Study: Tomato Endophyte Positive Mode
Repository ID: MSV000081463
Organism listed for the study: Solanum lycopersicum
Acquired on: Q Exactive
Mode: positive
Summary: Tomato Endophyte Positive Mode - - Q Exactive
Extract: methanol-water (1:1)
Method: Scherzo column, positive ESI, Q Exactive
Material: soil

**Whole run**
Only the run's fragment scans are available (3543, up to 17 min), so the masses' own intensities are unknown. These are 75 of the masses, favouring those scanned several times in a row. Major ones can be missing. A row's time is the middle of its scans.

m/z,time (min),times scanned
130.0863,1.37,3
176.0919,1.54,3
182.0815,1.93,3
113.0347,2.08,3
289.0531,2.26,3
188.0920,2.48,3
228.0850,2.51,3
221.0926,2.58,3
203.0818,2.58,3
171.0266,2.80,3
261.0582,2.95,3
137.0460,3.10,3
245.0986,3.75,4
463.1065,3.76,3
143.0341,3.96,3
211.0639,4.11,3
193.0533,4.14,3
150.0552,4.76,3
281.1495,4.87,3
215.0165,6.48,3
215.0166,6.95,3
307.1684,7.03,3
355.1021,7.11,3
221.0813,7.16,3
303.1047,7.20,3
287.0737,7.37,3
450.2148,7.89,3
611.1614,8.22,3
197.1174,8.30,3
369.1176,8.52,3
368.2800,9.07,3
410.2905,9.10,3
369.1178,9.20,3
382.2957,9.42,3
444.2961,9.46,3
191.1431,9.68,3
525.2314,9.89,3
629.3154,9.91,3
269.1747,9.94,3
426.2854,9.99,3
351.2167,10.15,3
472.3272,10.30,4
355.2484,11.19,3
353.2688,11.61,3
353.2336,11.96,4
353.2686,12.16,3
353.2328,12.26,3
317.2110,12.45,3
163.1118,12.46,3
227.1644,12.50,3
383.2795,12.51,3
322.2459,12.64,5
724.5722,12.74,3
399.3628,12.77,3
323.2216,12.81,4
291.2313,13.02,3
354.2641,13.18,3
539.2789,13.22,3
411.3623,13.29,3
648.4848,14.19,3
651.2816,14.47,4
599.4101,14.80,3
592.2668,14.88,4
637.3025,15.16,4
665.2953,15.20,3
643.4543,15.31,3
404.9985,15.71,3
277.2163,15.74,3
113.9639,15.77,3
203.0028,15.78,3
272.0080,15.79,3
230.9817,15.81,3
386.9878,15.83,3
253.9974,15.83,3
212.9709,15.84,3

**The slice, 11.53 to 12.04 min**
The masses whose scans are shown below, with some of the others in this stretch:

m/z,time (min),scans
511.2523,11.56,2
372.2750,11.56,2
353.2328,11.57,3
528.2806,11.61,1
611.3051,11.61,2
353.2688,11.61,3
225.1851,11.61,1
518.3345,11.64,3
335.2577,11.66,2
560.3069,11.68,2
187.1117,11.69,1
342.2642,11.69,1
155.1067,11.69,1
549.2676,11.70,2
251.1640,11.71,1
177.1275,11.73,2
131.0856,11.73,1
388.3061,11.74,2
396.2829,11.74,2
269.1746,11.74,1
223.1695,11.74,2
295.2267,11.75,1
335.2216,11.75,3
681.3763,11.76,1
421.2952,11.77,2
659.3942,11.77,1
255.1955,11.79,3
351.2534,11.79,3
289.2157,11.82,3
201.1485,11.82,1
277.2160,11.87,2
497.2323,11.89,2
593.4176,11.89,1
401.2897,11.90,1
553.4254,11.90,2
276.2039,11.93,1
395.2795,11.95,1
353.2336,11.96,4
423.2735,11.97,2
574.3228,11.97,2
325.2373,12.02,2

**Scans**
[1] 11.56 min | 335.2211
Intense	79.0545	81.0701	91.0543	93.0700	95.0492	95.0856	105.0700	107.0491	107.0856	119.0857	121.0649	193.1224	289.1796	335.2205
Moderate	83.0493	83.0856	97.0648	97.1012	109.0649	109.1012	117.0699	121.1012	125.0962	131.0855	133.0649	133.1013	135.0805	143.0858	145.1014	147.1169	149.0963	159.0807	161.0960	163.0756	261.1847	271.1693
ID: The ion is C20H31O4+. Estimated probability 0.99.
Annotated peaks:
- 335.2205 C20H31O4+ precursor
- 289.1796 C18H25O3+ (loss of C2H6O)
- 271.1693 C18H23O2+
- 261.1847 C17H25O2+ (loss of C3H6O2)
- 193.1224 C12H17O2+
- 163.0756 C10H11O2+
- 161.0960 C11H13O+
- 159.0807 C11H11O+
- 149.0963 C10H13O+
- 147.1169 C11H15+
- 145.1014 C11H13+
- 143.0858 C11H11+
- 135.0805 C9H11O+
- 133.1013 C10H13+
- 133.0649 C9H9O+
- 131.0855 C10H11+
- 125.0962 C8H13O+
- 121.1012 C9H13+
- 121.0649 C8H9O+
- 119.0857 C9H11+
- 117.0699 C9H9+
- 109.1012 C8H13+
- 109.0649 C7H9O+
- 107.0856 C8H11+
- 107.0491 C7H7O+
- 105.0700 C8H9+
- 97.1012 C7H13+
- 97.0648 C6H9O+
- 95.0856 C7H11+
- 95.0492 C6H7O+
- 93.0700 C7H9+
- 91.0543 C7H7+
- 83.0856 C6H11+
- 83.0493 C5H7O+
- 81.0701 C6H9+
- 79.0545 C6H7+

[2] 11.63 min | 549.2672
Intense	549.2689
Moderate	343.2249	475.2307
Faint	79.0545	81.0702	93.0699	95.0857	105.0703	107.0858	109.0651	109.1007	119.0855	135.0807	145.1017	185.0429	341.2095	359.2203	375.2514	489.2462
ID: Ion C27H42NaO10+, likely [M+Na]+ of C27H42O10; structure open. Estimated probability 0.92.
Annotated peaks:
- 549.2689 C27H42NaO10+ precursor
- 489.2462 C25H38NaO8+ (loss of C2H4O2)
- 475.2307 C24H36NaO8+ (loss of C3H6O2)
- 375.2514 C21H36NaO4+
- 343.2249 C20H32NaO3+
- 341.2095 C20H30NaO3+
- 109.0651 C7H9O+
- 81.0702 C6H9+

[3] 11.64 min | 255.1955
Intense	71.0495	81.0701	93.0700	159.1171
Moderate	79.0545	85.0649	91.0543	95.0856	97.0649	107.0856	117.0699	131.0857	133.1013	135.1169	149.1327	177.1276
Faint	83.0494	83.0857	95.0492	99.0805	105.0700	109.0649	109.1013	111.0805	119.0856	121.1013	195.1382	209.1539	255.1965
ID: The ion is C15H27O3+. Estimated probability 0.99.
Annotated peaks:
- 255.1965 C15H27O3+ precursor
- 209.1539 C13H21O2+ (loss of C2H6O)
- 177.1276 C12H17O+
- 159.1171 C12H15+
- 149.1327 C11H17+
- 135.1169 C10H15+
- 133.1013 C10H13+
- 131.0857 C10H11+
- 121.1013 C9H13+
- 117.0699 C9H9+
- 111.0805 C7H11O+
- 107.0856 C8H11+
- 105.0700 C8H9+
- 99.0805 C6H11O+
- 97.0649 C6H9O+
- 95.0856 C7H11+
- 95.0492 C6H7O+
- 93.0700 C7H9+
- 91.0543 C7H7+
- 85.0649 C5H9O+
- 81.0701 C6H9+
- 79.0545 C6H7+
- 71.0495 C4H7O+

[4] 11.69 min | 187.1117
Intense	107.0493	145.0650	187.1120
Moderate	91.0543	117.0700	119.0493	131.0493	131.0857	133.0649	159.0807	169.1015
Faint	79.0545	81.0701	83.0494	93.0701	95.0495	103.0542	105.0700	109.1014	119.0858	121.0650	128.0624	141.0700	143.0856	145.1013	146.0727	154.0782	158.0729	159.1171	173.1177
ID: The ion is C13H15O+. Estimated probability 0.99.
Annotated peaks:
- 187.1120 C13H15O+ precursor
- 169.1015 C13H13+ (loss of H2O)
- 159.1171 C12H15+ (loss of CO)
- 159.0807 C11H11O+ (loss of C2H4)
- 145.1013 C11H13+ (loss of C2H2O)
- 145.0650 C10H9O+ (loss of C3H6)
- 143.0856 C11H11+ (loss of C2H4O)
- 141.0700 C11H9+ (loss of C2H6O)
- 133.0649 C9H9O+ (loss of C4H6)
- 131.0857 C10H11+ (loss of C3H4O)
- 131.0493 C9H7O+ (loss of C4H8)
- 121.0650 C8H9O+ (loss of C5H6)
- 119.0493 C8H7O+ (loss of C5H8)
- 117.0700 C9H9+ (loss of C4H6O)
- 107.0493 C7H7O+ (loss of C6H8)
- 105.0700 C8H9+ (loss of C5H6O)
- 95.0495 C6H7O+ (loss of C7H8)
- 93.0701 C7H9+ (loss of C6H6O)
- 91.0543 C7H7+ (loss of C6H8O)
- 81.0701 C6H9+
- 79.0545 C6H7+

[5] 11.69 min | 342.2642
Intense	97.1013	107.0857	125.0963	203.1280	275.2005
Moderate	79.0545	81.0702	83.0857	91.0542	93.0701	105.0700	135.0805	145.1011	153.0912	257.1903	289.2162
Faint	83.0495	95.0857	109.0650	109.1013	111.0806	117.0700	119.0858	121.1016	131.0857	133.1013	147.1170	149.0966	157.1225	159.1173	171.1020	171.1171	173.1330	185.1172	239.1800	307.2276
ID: The ion is C19H36NO4+. Estimated probability 0.98.
Annotated peaks:
- 307.2276 C19H31O3+ (loss of H2O + NH3)
- 289.2162 C19H29O2+ (loss of 2 H2O + NH3)
- 275.2005 C18H27O2+
- 257.1903 C18H25O+
- 239.1800 C18H23+
- 203.1280 C10H19O4+
- 171.1020 C9H15O3+
- 159.1173 C12H15+
- 157.1225 C9H17O2+
- 153.0912 C9H13O2+
- 147.1170 C11H15+
- 145.1011 C11H13+
- 135.0805 C9H11O+
- 133.1013 C10H13+
- 125.0963 C8H13O+
- 119.0858 C9H11+
- 117.0700 C9H9+
- 109.1013 C8H13+
- 107.0857 C8H11+
- 105.0700 C8H9+
- 97.1013 C7H13+
- 95.0857 C7H11+
- 93.0701 C7H9+
- 91.0542 C7H7+
- 83.0857 C6H11+
- 81.0702 C6H9+
- 79.0545 C6H7+

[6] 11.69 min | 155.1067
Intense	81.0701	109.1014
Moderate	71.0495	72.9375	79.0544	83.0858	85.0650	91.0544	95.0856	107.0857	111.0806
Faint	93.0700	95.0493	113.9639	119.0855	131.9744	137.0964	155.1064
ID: The ion is C9H15O2+. Estimated probability 1.00.
Annotated peaks:
- 155.1064 C9H15O2+ precursor
- 137.0964 C9H13O+ (loss of H2O)
- 119.0855 C9H11+ (loss of 2 H2O)
- 111.0806 C7H11O+ (loss of C2H4O)
- 109.1014 C8H13+ (loss of CH2O2)
- 107.0857 C8H11+ (loss of CH4O2)
- 95.0856 C7H11+ (loss of C2H4O2)
- 93.0700 C7H9+ (loss of C2H6O2)
- 91.0544 C7H7+
- 85.0650 C5H9O+ (loss of C4H6O)
- 83.0858 C6H11+ (loss of C3H4O2)
- 81.0701 C6H9+ (loss of C3H6O2)
- 79.0544 C6H7+ (loss of C3H8O2)
- 71.0495 C4H7O+ (loss of C5H8O)

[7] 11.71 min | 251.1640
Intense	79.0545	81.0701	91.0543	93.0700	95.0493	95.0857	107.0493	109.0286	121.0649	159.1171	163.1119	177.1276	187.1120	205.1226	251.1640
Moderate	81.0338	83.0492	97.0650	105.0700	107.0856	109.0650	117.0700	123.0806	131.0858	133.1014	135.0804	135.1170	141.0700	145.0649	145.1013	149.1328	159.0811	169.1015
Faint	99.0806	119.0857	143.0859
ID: The ion is C15H23O3+. Estimated probability 1.00.
Annotated peaks:
- 251.1640 C15H23O3+ precursor
- 205.1226 C13H17O2+ (loss of C2H6O)
- 187.1120 C13H15O+
- 177.1276 C12H17O+ (loss of C3H6O2)
- 169.1015 C13H13+
- 163.1119 C11H15O+ (loss of C4H8O2)
- 159.1171 C12H15+ (loss of C3H8O3)
- 149.1328 C11H17+
- 145.1013 C11H13+
- 135.1170 C10H15+
- 135.0804 C9H11O+
- 133.1014 C10H13+
- 131.0858 C10H11+
- 123.0806 C8H11O+
- 121.0649 C8H9O+
- 119.0857 C9H11+
- 117.0700 C9H9+
- 109.0650 C7H9O+
- 109.0286 C6H5O2+
- 107.0856 C8H11+
- 107.0493 C7H7O+
- 105.0700 C8H9+
- 99.0806 C6H11O+
- 97.0650 C6H9O+
- 95.0857 C7H11+
- 95.0493 C6H7O+
- 93.0700 C7H9+
- 91.0543 C7H7+
- 83.0492 C5H7O+
- 81.0701 C6H9+
- 81.0338 C5H5O+
- 79.0545 C6H7+

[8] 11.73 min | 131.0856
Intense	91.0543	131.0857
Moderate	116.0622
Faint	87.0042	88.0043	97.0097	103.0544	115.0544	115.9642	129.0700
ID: The ion is C10H11+. Estimated probability 1.00. Likely class: Benzene and substituted derivatives.
Annotated peaks:
- 131.0857 C10H11+ precursor
- 116.0622 C9H8+•
- 115.0544 C9H7+ (loss of CH4)
- 103.0544 C8H7+ (loss of C2H4)
- 91.0543 C7H7+ (loss of C3H4)

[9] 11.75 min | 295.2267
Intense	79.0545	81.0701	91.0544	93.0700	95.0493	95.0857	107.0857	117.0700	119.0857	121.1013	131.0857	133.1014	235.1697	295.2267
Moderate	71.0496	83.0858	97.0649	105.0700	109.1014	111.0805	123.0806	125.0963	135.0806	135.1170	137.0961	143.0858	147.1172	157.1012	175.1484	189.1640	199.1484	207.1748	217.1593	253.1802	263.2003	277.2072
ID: The ion is C18H31O3+. Estimated probability 1.00.
Annotated peaks:
- 295.2267 C18H31O3+ precursor
- 263.2003 C17H27O2+ (loss of CH4O)
- 253.1802 C15H25O3+ (loss of C3H6)
- 235.1697 C15H23O2+ (loss of C3H8O)
- 217.1593 C15H21O+
- 207.1748 C14H23O+ (loss of C4H8O2)
- 199.1484 C15H19+
- 189.1640 C14H21+
- 175.1484 C13H19+
- 157.1012 C12H13+
- 147.1172 C11H15+
- 143.0858 C11H11+
- 137.0961 C9H13O+
- 135.1170 C10H15+
- 135.0806 C9H11O+
- 133.1014 C10H13+
- 131.0857 C10H11+
- 125.0963 C8H13O+
- 123.0806 C8H11O+
- 121.1013 C9H13+
- 119.0857 C9H11+
- 117.0700 C9H9+
- 111.0805 C7H11O+
- 109.1014 C8H13+
- 107.0857 C8H11+
- 105.0700 C8H9+
- 97.0649 C6H9O+
- 95.0857 C7H11+
- 95.0493 C6H7O+
- 93.0700 C7H9+
- 91.0544 C7H7+
- 83.0858 C6H11+
- 81.0701 C6H9+
- 79.0545 C6H7+
- 71.0496 C4H7O+

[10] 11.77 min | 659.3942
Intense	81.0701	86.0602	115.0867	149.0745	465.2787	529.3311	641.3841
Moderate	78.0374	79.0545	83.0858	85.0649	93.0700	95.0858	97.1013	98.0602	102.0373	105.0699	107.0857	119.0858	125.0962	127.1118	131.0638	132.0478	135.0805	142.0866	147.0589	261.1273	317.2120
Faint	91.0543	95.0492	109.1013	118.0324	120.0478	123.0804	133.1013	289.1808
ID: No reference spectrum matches. Candidate ion formulas, none certain: C33H59N2O9S+, score 0.40. Precursor loses H2O to 641.3841. Small ions: 142.0866 C7H12NO2+, 133.1013 C10H13+, 125.0962 C8H13O+, 119.0858 C9H11+, 115.0867 C5H11N2O+, 109.1013 C8H13+, 107.0857 C8H11+, 105.0699 C8H9+, 98.0602 C5H8NO+, 97.1013 C7H13+, 95.0858 C7H11+, 93.0700 C7H9+, 91.0543 C7H7+, 86.0602 C4H8NO+, 85.0649 C5H9O+, 83.0858 C6H11+, 81.0701 C6H9+, 79.0545 C6H7+.

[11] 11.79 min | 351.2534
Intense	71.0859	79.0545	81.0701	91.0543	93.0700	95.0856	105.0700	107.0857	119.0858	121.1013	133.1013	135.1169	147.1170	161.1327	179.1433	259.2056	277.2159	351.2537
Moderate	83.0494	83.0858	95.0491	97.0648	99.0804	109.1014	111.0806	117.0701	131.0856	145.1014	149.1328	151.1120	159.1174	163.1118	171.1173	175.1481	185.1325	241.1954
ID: Level 3: related to FA 18:3;O, with +C3H4O (+56.0262 Da). That gives C21H34O4 ([M+H]+). The link is tentative.
Annotated peaks:
- 351.2537 C21H35O4+ precursor
- 277.2159 C18H29O2+ (loss of C3H6O2)
- 241.1954 C18H25+
- 179.1433 C12H19O+
- 175.1481 C13H19+
- 163.1118 C11H15O+
- 161.1327 C12H17+
- 159.1174 C12H15+
- 151.1120 C10H15O+
- 149.1328 C11H17+
- 147.1170 C11H15+
- 145.1014 C11H13+
- 135.1169 C10H15+
- 133.1013 C10H13+
- 131.0856 C10H11+
- 121.1013 C9H13+
- 119.0858 C9H11+
- 111.0806 C7H11O+
- 109.1014 C8H13+
- 107.0857 C8H11+
- 105.0700 C8H9+
- 99.0804 C6H11O+
- 97.0648 C6H9O+
- 95.0856 C7H11+
- 95.0491 C6H7O+
- 93.0700 C7H9+
- 91.0543 C7H7+
- 83.0858 C6H11+
- 83.0494 C5H7O+
- 81.0701 C6H9+
- 79.0545 C6H7+
- 71.0859 C5H11+

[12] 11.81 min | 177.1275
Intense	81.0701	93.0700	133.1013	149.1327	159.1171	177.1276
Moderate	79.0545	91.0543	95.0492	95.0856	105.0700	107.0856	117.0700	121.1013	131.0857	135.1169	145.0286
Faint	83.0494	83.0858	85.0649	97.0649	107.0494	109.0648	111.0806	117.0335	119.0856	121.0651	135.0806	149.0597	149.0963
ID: The ion is C12H17O+. Estimated probability 1.00.
Annotated peaks:
- 177.1276 C12H17O+ precursor
- 159.1171 C12H15+ (loss of H2O)
- 149.1327 C11H17+ (loss of CO)
- 149.0963 C10H13O+ (loss of C2H4)
- 135.1169 C10H15+ (loss of C2H2O)
- 135.0806 C9H11O+ (loss of C3H6)
- 133.1013 C10H13+ (loss of C2H4O)
- 131.0857 C10H11+ (loss of C2H6O)
- 121.1013 C9H13+ (loss of C3H4O)
- 119.0856 C9H11+ (loss of C3H6O)
- 117.0700 C9H9+ (loss of C3H8O)
- 109.0648 C7H9O+ (loss of C5H8)
- 107.0856 C8H11+ (loss of C4H6O)
- 105.0700 C8H9+ (loss of C4H8O)
- 97.0649 C6H9O+ (loss of C6H8)
- 95.0856 C7H11+ (loss of C5H6O)
- 95.0492 C6H7O+ (loss of C6H10)
- 93.0700 C7H9+ (loss of C5H8O)
- 91.0543 C7H7+ (loss of C5H10O)
- 81.0701 C6H9+ (loss of C6H8O)
- 79.0545 C6H7+ (loss of C6H10O)

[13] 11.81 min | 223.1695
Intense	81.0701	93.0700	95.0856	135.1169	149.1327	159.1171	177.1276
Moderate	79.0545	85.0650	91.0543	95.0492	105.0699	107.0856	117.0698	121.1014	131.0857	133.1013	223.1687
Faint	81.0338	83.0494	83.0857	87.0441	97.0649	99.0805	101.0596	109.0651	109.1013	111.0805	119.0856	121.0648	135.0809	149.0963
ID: The ion is C14H23O2+. Estimated probability 1.00.
Annotated peaks:
- 223.1687 C14H23O2+ precursor
- 177.1276 C12H17O+ (loss of C2H6O)
- 159.1171 C12H15+
- 149.1327 C11H17+ (loss of C3H6O2)
- 135.1169 C10H15+ (loss of C4H8O2)
- 135.0809 C9H11O+ (loss of C5H12O)
- 133.1013 C10H13+ (loss of C4H10O2)
- 121.1014 C9H13+
- 119.0856 C9H11+
- 117.0698 C9H9+
- 107.0856 C8H11+
- 105.0699 C8H9+
- 95.0856 C7H11+
- 95.0492 C6H7O+
- 93.0700 C7H9+
- 91.0543 C7H7+
- 87.0441 C4H7O2+
- 85.0650 C5H9O+
- 81.0701 C6H9+
- 79.0545 C6H7+

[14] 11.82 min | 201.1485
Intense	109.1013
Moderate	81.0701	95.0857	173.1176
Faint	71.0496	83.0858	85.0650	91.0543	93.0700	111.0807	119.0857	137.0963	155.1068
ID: The ion is C11H21O3+. Estimated probability 1.00. Likely class: Fatty Acyls.
Annotated peaks:
- 173.1176 C9H17O3+ (loss of C2H4)
- 155.1068 C9H15O2+ (loss of C2H6O)
- 137.0963 C9H13O+
- 119.0857 C9H11+
- 109.1013 C8H13+ (loss of C3H8O3)
- 95.0857 C7H11+
- 93.0700 C7H9+
- 91.0543 C7H7+
- 83.0858 C6H11+
- 81.0701 C6H9+

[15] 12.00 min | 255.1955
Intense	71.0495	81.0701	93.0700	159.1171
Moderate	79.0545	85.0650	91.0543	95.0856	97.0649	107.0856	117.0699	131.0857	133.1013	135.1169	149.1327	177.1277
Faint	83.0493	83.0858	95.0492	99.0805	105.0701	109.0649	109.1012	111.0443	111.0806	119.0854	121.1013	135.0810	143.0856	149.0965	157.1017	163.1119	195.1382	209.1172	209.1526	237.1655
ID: The ion is C15H27O3+. Estimated probability 0.99.
Annotated peaks:
- 177.1277 C12H17O+
- 159.1171 C12H15+
- 149.1327 C11H17+
- 135.1169 C10H15+
- 133.1013 C10H13+
- 131.0857 C10H11+
- 121.1013 C9H13+
- 117.0699 C9H9+
- 111.0806 C7H11O+
- 107.0856 C8H11+
- 105.0701 C8H9+
- 99.0805 C6H11O+
- 97.0649 C6H9O+
- 95.0856 C7H11+
- 95.0492 C6H7O+
- 93.0700 C7H9+
- 91.0543 C7H7+
- 85.0650 C5H9O+
- 83.0858 C6H11+
- 83.0493 C5H7O+
- 81.0701 C6H9+
- 79.0545 C6H7+
- 71.0495 C4H7O+

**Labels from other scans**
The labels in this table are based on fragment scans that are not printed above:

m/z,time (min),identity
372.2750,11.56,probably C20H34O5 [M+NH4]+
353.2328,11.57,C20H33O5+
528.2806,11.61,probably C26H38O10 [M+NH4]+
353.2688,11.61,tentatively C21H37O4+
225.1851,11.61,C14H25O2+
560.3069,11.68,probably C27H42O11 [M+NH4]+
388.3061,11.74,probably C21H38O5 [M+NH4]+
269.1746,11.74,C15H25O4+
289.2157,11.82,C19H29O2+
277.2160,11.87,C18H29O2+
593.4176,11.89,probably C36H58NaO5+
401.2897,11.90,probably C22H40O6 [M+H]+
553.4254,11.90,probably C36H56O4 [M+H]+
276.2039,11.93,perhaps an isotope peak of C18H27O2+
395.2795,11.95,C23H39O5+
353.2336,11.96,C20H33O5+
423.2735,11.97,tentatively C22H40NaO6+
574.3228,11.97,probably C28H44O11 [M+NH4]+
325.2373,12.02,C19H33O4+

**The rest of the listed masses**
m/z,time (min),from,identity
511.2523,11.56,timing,probably [M+H]+ of the molecule that gives 528.2806 (C26H38O10)
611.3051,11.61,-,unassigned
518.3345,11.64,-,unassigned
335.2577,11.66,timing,probably [M+H-2H2O]+ of the molecule that gives 388.3061 (C21H38O5)
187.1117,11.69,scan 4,C13H15O+
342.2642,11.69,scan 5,C19H36NO4+
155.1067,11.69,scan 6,C9H15O2+
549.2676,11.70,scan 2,probably C27H42O10 [M+Na]+
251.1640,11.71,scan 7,C15H23O3+
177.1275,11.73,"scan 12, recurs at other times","C12H17O+ (perhaps background, or a peak's tail)"
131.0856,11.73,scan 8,C10H11+
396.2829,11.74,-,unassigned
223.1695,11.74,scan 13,C14H23O2+
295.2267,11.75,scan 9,C18H31O3+
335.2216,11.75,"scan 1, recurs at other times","C20H31O4+ (perhaps background, or a peak's tail)"
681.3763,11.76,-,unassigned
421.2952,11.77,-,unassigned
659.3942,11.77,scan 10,unassigned
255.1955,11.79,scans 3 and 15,C15H27O3+
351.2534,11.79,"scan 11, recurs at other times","probably C21H34O4 [M+H]+ (perhaps background, or a peak's tail)"
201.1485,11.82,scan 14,C11H21O3+
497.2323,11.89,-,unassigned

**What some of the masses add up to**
- At 11.61 min, 2 masses probably come from one molecule, C26H38O10: 528.2806 [M+NH4]+ and 511.2523 [M+H]+.
- At 11.74 min, 2 masses probably come from one molecule, C21H38O5: 388.3061 [M+NH4]+ and 335.2577 [M+H-2H2O]+.